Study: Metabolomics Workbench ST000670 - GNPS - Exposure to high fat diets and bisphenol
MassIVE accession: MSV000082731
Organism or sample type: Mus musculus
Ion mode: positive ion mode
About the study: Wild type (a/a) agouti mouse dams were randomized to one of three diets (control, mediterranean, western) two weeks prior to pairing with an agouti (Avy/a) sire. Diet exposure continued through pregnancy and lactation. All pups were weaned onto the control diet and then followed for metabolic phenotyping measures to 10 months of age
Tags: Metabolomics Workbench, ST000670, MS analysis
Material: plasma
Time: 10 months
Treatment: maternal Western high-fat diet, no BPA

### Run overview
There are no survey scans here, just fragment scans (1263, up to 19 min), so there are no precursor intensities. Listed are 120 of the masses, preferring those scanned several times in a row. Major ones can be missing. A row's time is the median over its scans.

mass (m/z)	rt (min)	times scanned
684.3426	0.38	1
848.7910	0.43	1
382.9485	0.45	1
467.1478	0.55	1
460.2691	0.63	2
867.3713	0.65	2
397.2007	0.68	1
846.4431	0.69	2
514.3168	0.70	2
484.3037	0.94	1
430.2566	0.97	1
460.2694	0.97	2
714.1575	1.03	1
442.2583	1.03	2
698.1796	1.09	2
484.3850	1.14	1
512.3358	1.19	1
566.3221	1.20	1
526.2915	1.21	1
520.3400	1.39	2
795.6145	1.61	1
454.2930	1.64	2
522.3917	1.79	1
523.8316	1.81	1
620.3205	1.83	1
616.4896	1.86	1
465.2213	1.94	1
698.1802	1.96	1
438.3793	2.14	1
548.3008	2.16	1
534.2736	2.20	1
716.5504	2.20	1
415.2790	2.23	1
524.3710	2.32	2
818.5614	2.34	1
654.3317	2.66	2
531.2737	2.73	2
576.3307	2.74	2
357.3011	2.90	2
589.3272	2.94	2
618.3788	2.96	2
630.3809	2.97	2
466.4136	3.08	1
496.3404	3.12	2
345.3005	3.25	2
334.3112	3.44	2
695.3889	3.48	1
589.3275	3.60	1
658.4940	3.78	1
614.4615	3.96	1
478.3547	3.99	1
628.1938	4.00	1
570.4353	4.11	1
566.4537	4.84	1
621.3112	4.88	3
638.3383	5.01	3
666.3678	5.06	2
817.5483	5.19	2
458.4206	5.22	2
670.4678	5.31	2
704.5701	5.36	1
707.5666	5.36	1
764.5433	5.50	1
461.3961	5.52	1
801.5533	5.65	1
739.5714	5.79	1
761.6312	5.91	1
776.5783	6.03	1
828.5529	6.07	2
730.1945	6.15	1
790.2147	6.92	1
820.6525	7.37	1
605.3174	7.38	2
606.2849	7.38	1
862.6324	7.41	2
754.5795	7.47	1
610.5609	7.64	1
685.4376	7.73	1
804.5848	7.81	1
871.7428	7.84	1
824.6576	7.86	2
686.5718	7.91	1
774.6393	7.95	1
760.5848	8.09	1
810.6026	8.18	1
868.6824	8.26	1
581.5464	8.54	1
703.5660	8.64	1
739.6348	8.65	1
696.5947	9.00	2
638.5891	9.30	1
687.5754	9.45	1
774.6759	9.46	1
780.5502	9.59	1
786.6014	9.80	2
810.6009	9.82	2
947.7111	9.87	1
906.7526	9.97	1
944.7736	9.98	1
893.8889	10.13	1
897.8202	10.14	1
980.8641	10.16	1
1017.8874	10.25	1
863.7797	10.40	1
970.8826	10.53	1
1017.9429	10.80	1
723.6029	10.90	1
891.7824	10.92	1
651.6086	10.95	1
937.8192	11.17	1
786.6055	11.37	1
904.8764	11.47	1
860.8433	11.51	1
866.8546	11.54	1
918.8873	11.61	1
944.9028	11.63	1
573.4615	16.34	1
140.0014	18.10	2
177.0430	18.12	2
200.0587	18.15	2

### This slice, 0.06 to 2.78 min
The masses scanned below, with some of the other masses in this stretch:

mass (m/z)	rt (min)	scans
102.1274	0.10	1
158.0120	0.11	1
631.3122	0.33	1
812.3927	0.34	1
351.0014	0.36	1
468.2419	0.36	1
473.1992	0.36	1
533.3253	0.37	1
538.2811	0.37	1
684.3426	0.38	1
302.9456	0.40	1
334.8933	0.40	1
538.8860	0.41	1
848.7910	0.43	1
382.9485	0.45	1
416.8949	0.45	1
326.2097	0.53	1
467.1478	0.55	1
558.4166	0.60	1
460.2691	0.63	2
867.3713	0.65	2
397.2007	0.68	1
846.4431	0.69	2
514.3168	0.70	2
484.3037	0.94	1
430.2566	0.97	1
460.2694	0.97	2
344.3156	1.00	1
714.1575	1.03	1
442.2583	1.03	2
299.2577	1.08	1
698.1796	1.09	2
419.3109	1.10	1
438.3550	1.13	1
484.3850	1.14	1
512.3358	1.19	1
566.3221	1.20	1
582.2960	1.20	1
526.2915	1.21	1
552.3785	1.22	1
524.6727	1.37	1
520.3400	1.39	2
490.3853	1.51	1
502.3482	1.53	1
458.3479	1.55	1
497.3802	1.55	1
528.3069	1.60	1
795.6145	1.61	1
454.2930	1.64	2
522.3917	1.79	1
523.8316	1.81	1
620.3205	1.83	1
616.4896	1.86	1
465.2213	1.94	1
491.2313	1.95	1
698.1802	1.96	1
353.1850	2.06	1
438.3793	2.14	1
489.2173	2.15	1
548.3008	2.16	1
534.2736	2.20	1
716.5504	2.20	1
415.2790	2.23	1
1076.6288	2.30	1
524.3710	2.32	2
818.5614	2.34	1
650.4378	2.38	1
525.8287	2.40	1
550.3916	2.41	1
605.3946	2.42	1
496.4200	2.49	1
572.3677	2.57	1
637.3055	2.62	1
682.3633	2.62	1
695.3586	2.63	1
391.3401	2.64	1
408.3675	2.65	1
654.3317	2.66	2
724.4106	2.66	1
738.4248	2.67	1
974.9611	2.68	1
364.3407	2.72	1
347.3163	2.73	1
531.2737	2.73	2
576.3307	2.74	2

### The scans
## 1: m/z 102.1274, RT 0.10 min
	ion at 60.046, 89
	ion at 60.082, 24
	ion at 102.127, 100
Tentative composition C6H16N+.

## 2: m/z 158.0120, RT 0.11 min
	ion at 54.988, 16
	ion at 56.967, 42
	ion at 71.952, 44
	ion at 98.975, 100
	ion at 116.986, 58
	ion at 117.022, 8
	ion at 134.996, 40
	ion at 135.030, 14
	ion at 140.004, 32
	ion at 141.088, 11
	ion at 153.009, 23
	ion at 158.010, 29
Reads as inorganic or metal-containing ion. Confidence 0.80.

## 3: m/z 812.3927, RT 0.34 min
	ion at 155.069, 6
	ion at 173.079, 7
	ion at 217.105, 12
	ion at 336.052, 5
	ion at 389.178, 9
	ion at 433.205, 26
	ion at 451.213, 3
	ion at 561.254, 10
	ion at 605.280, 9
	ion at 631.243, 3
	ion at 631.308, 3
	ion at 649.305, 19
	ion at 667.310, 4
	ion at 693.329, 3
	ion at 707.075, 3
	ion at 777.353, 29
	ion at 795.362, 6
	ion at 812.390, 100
Likely formula C36H58O19 ([M+NH4]+, ion C36H62NO19+). Confidence 0.89.
Annotated peaks: 812.390 C36H62NO19+ (precursor) | 795.362 C36H59O19+ (loss of NH3) | 777.353 C36H57O18+ (loss of H2O + NH3) | 693.329 C32H53O16+ | 649.305 C30H49O15+ | 631.308 C34H47O11+ | 631.243 C25H43O18+ | 605.280 C28H45O14+ | 561.254 C26H41O13+ | 433.205 C20H33O10+ | 389.178 C18H29O9+ | 336.052 C18H10NO6+ | 155.069 C8H11O3+
Candidates for C36H58O19 [M+NH4]+, with the chance of each: O=C(O)CCCCC(=O)OCCOCCOC(=O)CCCCC(=O)OCCOCCOC(=O)CCCCC(=O)OCCOCCOC(=O)CCCCC(=O)O (in silico), p=22% | something else, p=78%

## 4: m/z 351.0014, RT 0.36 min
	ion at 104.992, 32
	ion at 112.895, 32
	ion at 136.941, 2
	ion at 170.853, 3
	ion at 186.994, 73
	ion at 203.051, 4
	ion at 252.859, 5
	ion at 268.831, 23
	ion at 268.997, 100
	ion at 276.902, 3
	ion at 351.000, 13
Likely salt cluster ion: C8H12O8Na5+. Confidence 0.88.

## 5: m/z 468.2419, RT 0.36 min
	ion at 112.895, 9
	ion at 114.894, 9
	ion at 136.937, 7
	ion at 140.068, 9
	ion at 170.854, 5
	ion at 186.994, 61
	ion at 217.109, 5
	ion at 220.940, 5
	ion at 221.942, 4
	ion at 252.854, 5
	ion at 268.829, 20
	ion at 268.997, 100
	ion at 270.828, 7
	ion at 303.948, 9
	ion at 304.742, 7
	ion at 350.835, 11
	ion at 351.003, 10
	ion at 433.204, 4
Tentative composition C20H38NO11+. This scan alone may not settle the call. Much of the strong signal is not assigned to this ion.

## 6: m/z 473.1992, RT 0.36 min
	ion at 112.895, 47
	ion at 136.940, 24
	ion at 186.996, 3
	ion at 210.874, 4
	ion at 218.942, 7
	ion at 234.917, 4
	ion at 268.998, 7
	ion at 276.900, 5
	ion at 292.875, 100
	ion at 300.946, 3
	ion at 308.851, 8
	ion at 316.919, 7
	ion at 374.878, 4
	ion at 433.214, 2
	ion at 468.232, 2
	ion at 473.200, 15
Tentative composition C26H33O6S+. Possibly formed in the source. Much of the strong signal is not assigned to this ion.

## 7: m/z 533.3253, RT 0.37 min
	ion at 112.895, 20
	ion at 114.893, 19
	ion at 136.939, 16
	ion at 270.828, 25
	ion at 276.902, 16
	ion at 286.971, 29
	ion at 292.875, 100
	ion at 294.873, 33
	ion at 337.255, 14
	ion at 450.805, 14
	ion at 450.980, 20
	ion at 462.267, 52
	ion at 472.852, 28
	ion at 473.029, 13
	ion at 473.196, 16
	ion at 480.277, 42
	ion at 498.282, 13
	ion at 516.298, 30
Composition C26H49N2O7S+; not identified further. This scan alone may not settle the call.

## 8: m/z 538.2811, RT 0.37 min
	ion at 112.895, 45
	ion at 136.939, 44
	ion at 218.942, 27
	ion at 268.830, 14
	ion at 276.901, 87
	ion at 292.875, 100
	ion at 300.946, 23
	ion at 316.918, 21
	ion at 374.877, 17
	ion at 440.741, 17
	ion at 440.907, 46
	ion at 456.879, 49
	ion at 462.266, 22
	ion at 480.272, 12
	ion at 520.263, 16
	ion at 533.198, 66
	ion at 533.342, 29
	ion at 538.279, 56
Tentative composition C26H45NNaO7S+. Much of the strong signal is not assigned to this ion.

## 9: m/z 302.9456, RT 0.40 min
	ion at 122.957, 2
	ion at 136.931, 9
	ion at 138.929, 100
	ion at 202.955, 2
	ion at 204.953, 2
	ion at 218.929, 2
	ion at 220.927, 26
Reads as inorganic or metal-containing ion. Confidence 0.80.

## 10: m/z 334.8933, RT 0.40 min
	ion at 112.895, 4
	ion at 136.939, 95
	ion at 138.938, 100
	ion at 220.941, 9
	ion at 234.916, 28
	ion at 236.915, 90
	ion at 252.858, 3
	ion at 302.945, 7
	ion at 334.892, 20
Reads as inorganic or metal-containing ion. Confidence 0.80.

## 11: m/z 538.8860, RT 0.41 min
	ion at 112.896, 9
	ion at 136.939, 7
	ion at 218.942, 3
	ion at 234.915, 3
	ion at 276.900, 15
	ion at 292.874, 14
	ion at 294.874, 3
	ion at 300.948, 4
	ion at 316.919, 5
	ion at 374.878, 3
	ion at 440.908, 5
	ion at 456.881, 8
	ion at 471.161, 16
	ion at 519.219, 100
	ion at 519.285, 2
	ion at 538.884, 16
Reads as inorganic or metal-containing ion. This scan alone may not settle the call. Confidence 0.71.

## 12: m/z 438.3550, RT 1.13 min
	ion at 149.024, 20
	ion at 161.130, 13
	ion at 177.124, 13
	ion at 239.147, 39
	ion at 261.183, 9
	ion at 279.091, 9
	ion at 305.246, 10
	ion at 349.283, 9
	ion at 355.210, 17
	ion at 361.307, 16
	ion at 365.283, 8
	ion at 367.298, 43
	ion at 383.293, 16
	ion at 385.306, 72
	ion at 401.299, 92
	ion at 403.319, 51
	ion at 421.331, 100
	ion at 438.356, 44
Losses from the precursor: H2O + NH3 to 403.319. No formula scored well. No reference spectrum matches.

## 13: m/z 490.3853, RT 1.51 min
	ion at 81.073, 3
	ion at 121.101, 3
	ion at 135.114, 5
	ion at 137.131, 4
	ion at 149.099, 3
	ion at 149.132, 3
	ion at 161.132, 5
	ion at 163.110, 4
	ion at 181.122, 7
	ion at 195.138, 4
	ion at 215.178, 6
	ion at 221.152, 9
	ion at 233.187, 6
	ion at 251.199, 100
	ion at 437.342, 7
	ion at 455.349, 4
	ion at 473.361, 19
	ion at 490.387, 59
Tentative formulas, best first: C25H52N3O6+, score 0.21. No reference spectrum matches.

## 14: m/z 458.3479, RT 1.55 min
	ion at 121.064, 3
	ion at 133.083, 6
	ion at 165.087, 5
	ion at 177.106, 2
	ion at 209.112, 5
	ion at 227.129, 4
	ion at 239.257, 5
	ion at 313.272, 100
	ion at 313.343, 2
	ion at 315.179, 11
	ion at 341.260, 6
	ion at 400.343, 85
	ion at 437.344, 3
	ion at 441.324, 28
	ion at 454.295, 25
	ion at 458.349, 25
Composition C25H48NO6+; not identified further. This scan alone may not settle the call. Confidence 0.96.
Annotated peaks: 458.349 C25H48NO6+ (precursor) | 441.324 C25H45O6+ (loss of NH3) | 400.343 C23H46NO4+ (loss of C2H2O2) | 315.179 C16H27O6+ | 313.272 C19H37O3+

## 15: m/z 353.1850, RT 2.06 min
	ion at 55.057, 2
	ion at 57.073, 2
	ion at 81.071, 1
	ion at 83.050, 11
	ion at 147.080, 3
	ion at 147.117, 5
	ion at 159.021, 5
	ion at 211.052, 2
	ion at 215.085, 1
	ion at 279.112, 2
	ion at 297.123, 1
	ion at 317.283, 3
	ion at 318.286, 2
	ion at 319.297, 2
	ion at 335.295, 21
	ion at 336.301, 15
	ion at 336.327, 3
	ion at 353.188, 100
Fragments with one fitting formula: 147.117 C11H15+, 83.050 C5H7O+, 81.071 C6H9+. No formula scored well. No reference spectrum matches.

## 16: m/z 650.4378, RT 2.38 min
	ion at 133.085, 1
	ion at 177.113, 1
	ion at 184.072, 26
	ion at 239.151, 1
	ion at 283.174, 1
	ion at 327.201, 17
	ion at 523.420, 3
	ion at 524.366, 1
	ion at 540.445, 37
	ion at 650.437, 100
Tentative composition C33H65NO9P+.

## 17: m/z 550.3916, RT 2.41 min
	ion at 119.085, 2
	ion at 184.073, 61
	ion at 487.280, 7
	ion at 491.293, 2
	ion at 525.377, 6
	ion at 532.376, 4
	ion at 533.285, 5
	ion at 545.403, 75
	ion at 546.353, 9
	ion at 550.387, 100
Tentative composition C28H57NO7P+.

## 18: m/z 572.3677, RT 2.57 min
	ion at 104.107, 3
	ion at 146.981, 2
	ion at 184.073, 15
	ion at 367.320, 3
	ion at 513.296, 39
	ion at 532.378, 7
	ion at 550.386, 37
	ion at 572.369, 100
Likely formula C28H56NO7P ([M+Na]+, ion C28H56NNaO7P+). Confidence 0.97. Class: Glycerophospholipids.
Annotated peaks: 572.369 C28H56NNaO7P+ (precursor) | 513.296 C25H47NaO7P+ (loss of C3H9N) | 146.981 C2H5NaO4P+ | 104.107 C5H14NO+

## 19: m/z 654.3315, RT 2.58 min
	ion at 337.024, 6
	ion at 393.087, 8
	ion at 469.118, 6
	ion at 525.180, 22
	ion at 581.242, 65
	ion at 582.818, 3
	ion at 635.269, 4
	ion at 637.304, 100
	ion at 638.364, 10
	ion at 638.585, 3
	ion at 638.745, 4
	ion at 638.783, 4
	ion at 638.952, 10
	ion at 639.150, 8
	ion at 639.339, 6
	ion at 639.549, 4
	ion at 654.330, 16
Tentatively CC(C)(C)c1ccc(OP2(=O)OCC3(CO2)COP(=O)(Oc2ccc(C(C)(C)C)cc2C(C)(C)C)OC3)c(C(C)(C)C)c1 (C33H50O8P2, [M+NH4]+). Confidence 0.63.
Annotated peaks: 654.330 C33H54NO8P2+ (precursor) | 637.304 C33H51O8P2+ (loss of NH3) | 581.242 C29H43O8P2+ (loss of C4H11N) | 525.180 C25H35O8P2+ | 469.118 C21H27O8P2+ | 393.087 C15H23O8P2+
Candidates for C33H50O8P2 [M+NH4]+, with the chance of each: CC(C)(C)c1ccc(OP2(=O)OCC3(CO2)COP(=O)(Oc2ccc(C(C)(C)C)cc2C(C)(C)C)OC3)c(C(C)(C)C)c1, p=63% | something else, p=37%

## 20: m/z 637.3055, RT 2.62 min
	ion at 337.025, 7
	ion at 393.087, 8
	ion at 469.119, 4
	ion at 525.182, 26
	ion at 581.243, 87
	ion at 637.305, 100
Comes out with scan 19, and together they fit one molecule, C33H50O8P2, as [M+NH4]+ there and [M+H]+ here. The ion is then C33H51O8P2+.
Annotated peaks: 637.305 C33H51O8P2+ (precursor) | 581.243 C29H43O8P2+ (loss of C4H8) | 525.182 C25H35O8P2+ | 469.119 C21H27O8P2+ | 393.087 C15H23O8P2+

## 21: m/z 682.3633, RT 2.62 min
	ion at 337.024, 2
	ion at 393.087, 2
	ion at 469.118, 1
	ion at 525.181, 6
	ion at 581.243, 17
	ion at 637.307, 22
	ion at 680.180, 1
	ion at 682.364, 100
Losses from the precursor: C2H7N to 637.307. Tentative formulas, best first: C31H56NO15+, score 0.19. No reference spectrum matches.

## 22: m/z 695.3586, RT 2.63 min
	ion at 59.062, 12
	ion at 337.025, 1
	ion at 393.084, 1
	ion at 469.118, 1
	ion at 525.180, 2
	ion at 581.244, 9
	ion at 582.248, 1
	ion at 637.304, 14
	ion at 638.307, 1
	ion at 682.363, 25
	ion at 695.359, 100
Tentative composition C35H57N2O8P2+. This ion alone may not settle the call.

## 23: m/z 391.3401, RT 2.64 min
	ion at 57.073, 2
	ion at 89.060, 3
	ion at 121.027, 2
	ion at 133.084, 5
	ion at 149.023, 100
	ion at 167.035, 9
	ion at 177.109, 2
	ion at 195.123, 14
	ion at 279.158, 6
Tentative composition C22H47O5+. This scan alone may not settle the call.

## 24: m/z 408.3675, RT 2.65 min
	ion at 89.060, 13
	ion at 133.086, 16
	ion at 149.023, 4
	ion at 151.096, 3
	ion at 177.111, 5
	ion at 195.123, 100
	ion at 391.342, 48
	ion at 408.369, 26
Tentatively 2-[2-[2-(2-tetradecoxyethoxy)ethoxy]ethoxy]ethanol, CCCCCCCCCCCCCCOCCOCCOCCOCCO or a related isomer (C22H46O5, [M+NH4]+). Confidence 0.51. Class: Organooxygen compounds.
Annotated peaks: 408.369 C22H50NO5+ (precursor) | 391.342 C22H47O5+ (loss of NH3) | 195.123 C8H19O5+

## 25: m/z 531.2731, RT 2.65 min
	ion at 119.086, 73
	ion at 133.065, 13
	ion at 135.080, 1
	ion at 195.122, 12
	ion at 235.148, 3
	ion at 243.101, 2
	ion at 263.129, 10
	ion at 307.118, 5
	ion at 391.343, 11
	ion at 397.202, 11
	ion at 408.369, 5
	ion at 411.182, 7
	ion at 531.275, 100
Tentative composition C33H39O6+. This ion alone may not settle the call. Confidence 0.57.
Annotated peaks: 531.275 C33H39O6+ (precursor) | 411.182 C24H27O6+ | 397.202 C24H29O5+ | 307.118 C16H19O6+ | 263.129 C15H19O4+ | 195.122 C8H19O5+ | 133.065 C9H9O+ | 119.086 C9H11+

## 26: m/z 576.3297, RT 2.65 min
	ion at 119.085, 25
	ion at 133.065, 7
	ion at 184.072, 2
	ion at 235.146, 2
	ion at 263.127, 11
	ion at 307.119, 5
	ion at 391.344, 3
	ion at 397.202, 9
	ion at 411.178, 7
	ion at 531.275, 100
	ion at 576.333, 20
Fragments with one fitting formula: 119.085 C9H11+. Tentative formulas, best first: C28H51NO9P+, score 0.20. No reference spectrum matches.

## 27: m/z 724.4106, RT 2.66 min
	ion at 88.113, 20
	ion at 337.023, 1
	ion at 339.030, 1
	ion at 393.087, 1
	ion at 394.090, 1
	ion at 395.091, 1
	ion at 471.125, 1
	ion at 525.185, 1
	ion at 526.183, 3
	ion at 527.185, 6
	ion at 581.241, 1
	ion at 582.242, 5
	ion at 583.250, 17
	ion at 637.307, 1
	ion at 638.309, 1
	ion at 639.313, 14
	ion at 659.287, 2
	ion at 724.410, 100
Fragments with one fitting formula: 88.113 C5H14N+. Tentative formulas, best first: C34H62NO15+, score 0.20. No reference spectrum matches.

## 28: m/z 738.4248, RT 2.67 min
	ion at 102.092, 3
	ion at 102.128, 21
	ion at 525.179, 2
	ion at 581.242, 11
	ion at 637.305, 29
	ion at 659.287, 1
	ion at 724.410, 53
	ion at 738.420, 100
Fragments with one fitting formula: 102.128 C6H16N+. Tentative formulas, best first: C42H60NO10+, score 0.11. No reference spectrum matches.

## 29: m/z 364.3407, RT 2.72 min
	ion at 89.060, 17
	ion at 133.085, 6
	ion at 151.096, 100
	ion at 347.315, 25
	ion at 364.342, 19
[M+NH4]+ of C20H42O4; probably 2-[2-(2-tetradecoxyethoxy)ethoxy]ethanol, CCCCCCCCCCCCCCOCCOCCOCCO or a near isomer. Confidence 0.72. Class: Organooxygen compounds.
Annotated peaks: 364.342 C20H46NO4+ (precursor) | 347.315 C20H43O4+ (loss of NH3) | 151.096 C6H15O4+

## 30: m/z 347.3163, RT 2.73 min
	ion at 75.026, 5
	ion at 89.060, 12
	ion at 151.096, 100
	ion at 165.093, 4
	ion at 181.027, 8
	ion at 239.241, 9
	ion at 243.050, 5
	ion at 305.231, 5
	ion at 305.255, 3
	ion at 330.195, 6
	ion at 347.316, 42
Comes out with scan 29, and the two masses fit one molecule, C20H42O4, as [M+NH4]+ there and [M+H]+ here. So this ion is probably C20H43O4+.
Annotated peaks: 347.316 C20H43O4+ (precursor) | 151.096 C6H15O4+
Candidates for C20H42O4 [M+H]+, with the chance of each: 2-[2-(2-tetradecoxyethoxy)ethoxy]ethanol, CCCCCCCCCCCCCCOCCOCCOCCO, p=45% | 2-[2-(2-tetradecan-2-yloxyethoxy)ethoxy]ethanol, CCCCCCCCCCCCC(C)OCCOCCOCCO, p=7% | something else, p=48%

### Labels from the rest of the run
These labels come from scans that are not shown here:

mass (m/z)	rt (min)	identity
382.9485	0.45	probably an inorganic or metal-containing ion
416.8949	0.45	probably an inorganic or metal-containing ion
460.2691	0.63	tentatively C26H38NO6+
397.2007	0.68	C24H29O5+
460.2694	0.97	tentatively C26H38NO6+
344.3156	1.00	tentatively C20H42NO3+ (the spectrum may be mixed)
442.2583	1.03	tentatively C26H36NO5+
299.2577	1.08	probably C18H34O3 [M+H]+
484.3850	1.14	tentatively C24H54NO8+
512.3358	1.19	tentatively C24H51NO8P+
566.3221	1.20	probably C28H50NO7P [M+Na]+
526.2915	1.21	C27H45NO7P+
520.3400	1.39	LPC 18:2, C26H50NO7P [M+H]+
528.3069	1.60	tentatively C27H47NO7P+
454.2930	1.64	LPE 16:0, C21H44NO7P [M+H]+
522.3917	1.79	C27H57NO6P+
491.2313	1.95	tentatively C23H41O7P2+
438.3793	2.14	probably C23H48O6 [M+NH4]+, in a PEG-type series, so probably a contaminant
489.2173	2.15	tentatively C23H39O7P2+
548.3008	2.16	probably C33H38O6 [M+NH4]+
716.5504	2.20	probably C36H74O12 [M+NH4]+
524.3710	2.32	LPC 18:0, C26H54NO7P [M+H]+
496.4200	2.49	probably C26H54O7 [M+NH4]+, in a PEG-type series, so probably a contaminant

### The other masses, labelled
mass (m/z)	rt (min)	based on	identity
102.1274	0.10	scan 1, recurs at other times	tentatively C6H16N+ (perhaps background, or a peak's tail)
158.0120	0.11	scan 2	probably an inorganic or metal-containing ion
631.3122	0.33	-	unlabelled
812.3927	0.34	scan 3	probably C36H58O19 [M+NH4]+
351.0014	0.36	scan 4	probably a salt cluster ion
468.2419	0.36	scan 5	tentatively C20H38NO11+ (the spectrum may be mixed)
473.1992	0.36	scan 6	tentatively C26H33O6S+ (the spectrum may be mixed)
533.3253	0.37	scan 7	probably C26H49N2O7S+
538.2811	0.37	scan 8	tentatively C26H45NNaO7S+ (the spectrum may be mixed)
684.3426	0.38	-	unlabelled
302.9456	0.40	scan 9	probably an inorganic or metal-containing ion
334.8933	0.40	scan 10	probably an inorganic or metal-containing ion
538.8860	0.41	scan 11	probably an inorganic or metal-containing ion
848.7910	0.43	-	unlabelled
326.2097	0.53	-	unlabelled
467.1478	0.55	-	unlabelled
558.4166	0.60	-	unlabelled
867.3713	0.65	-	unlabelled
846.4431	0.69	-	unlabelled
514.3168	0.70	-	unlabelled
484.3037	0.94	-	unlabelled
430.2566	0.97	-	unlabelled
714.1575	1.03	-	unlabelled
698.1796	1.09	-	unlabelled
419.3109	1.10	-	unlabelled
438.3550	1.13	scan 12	unlabelled
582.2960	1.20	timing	probably [M+K]+ of the molecule that gives 566.3221 (C28H50NO7P)
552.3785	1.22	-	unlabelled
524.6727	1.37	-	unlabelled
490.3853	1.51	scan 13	unlabelled
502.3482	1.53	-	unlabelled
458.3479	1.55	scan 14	probably C25H48NO6+
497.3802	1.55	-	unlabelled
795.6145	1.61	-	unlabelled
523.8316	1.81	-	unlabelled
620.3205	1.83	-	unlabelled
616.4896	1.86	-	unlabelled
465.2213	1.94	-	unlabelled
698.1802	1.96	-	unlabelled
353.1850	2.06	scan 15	unlabelled
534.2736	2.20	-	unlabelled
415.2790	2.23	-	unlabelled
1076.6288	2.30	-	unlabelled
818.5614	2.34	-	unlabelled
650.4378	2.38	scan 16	tentatively C33H65NO9P+
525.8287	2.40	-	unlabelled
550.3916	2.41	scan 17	tentatively C28H57NO7P+
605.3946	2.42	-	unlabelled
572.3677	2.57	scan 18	probably C28H56NO7P [M+Na]+
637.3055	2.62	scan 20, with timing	probably [M+H]+ of the molecule that gives 654.3317 (C33H50O8P2), usually a lab contaminant
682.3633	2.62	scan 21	unlabelled
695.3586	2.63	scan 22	tentatively C35H57N2O8P2+
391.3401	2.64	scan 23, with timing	probably [M+H]+ of the molecule that gives 408.3675 (C22H46O5), usually a lab contaminant
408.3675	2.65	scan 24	tentatively 2-[2-[2-(2-tetradecoxyethoxy)ethoxy]ethoxy]ethanol or an isomer, C22H46O5 [M+NH4]+, usually a lab contaminant
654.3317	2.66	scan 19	tentatively CC(C)(C)c1ccc(OP2(=O)OCC3(CO2)COP(=O)(Oc2ccc(C(C)(C)C)cc2C(C)(C)C)OC3)c(C(C)(C)C)c1, C33H50O8P2 [M+NH4]+, usually a lab contaminant
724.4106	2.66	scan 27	unlabelled
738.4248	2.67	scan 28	unlabelled
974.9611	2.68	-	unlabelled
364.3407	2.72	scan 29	likely 2-[2-(2-tetradecoxyethoxy)ethoxy]ethanol or an isomer, C20H42O4 [M+NH4]+, usually a lab contaminant
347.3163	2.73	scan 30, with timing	probably [M+H]+ of the molecule that gives 364.3407 (likely 2-[2-(2-tetradecoxyethoxy)ethoxy]ethanol or an isomer), usually a lab contaminant
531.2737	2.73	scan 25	tentatively C33H39O6+
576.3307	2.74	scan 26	unlabelled

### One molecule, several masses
- At 1.20 min, 2 masses probably come from one molecule, C28H50NO7P: 566.3221 [M+Na]+ and 582.2960 [M+K]+.
- At 2.65 min, 2 masses probably come from one molecule, tentatively 2-[2-[2-(2-tetradecoxyethoxy)ethoxy]ethoxy]ethanol or an isomer (C22H46O5), usually a lab contaminant: 408.3675 [M+NH4]+ and 391.3401 [M+H]+.
- At 2.66 min, 2 masses probably come from one molecule, tentatively CC(C)(C)c1ccc(OP2(=O)OCC3(CO2)COP(=O)(Oc2ccc(C(C)(C)C)cc2C(C)(C)C)OC3)c(C(C)(C)C)c1 (C33H50O8P2), usually a lab contaminant: 654.3317 [M+NH4]+ and 637.3055 [M+H]+.
- At 2.72 min, 2 masses probably come from one molecule, likely 2-[2-(2-tetradecoxyethoxy)ethoxy]ethanol or an isomer (C20H42O4), usually a lab contaminant: 364.3407 [M+NH4]+ and 347.3163 [M+H]+.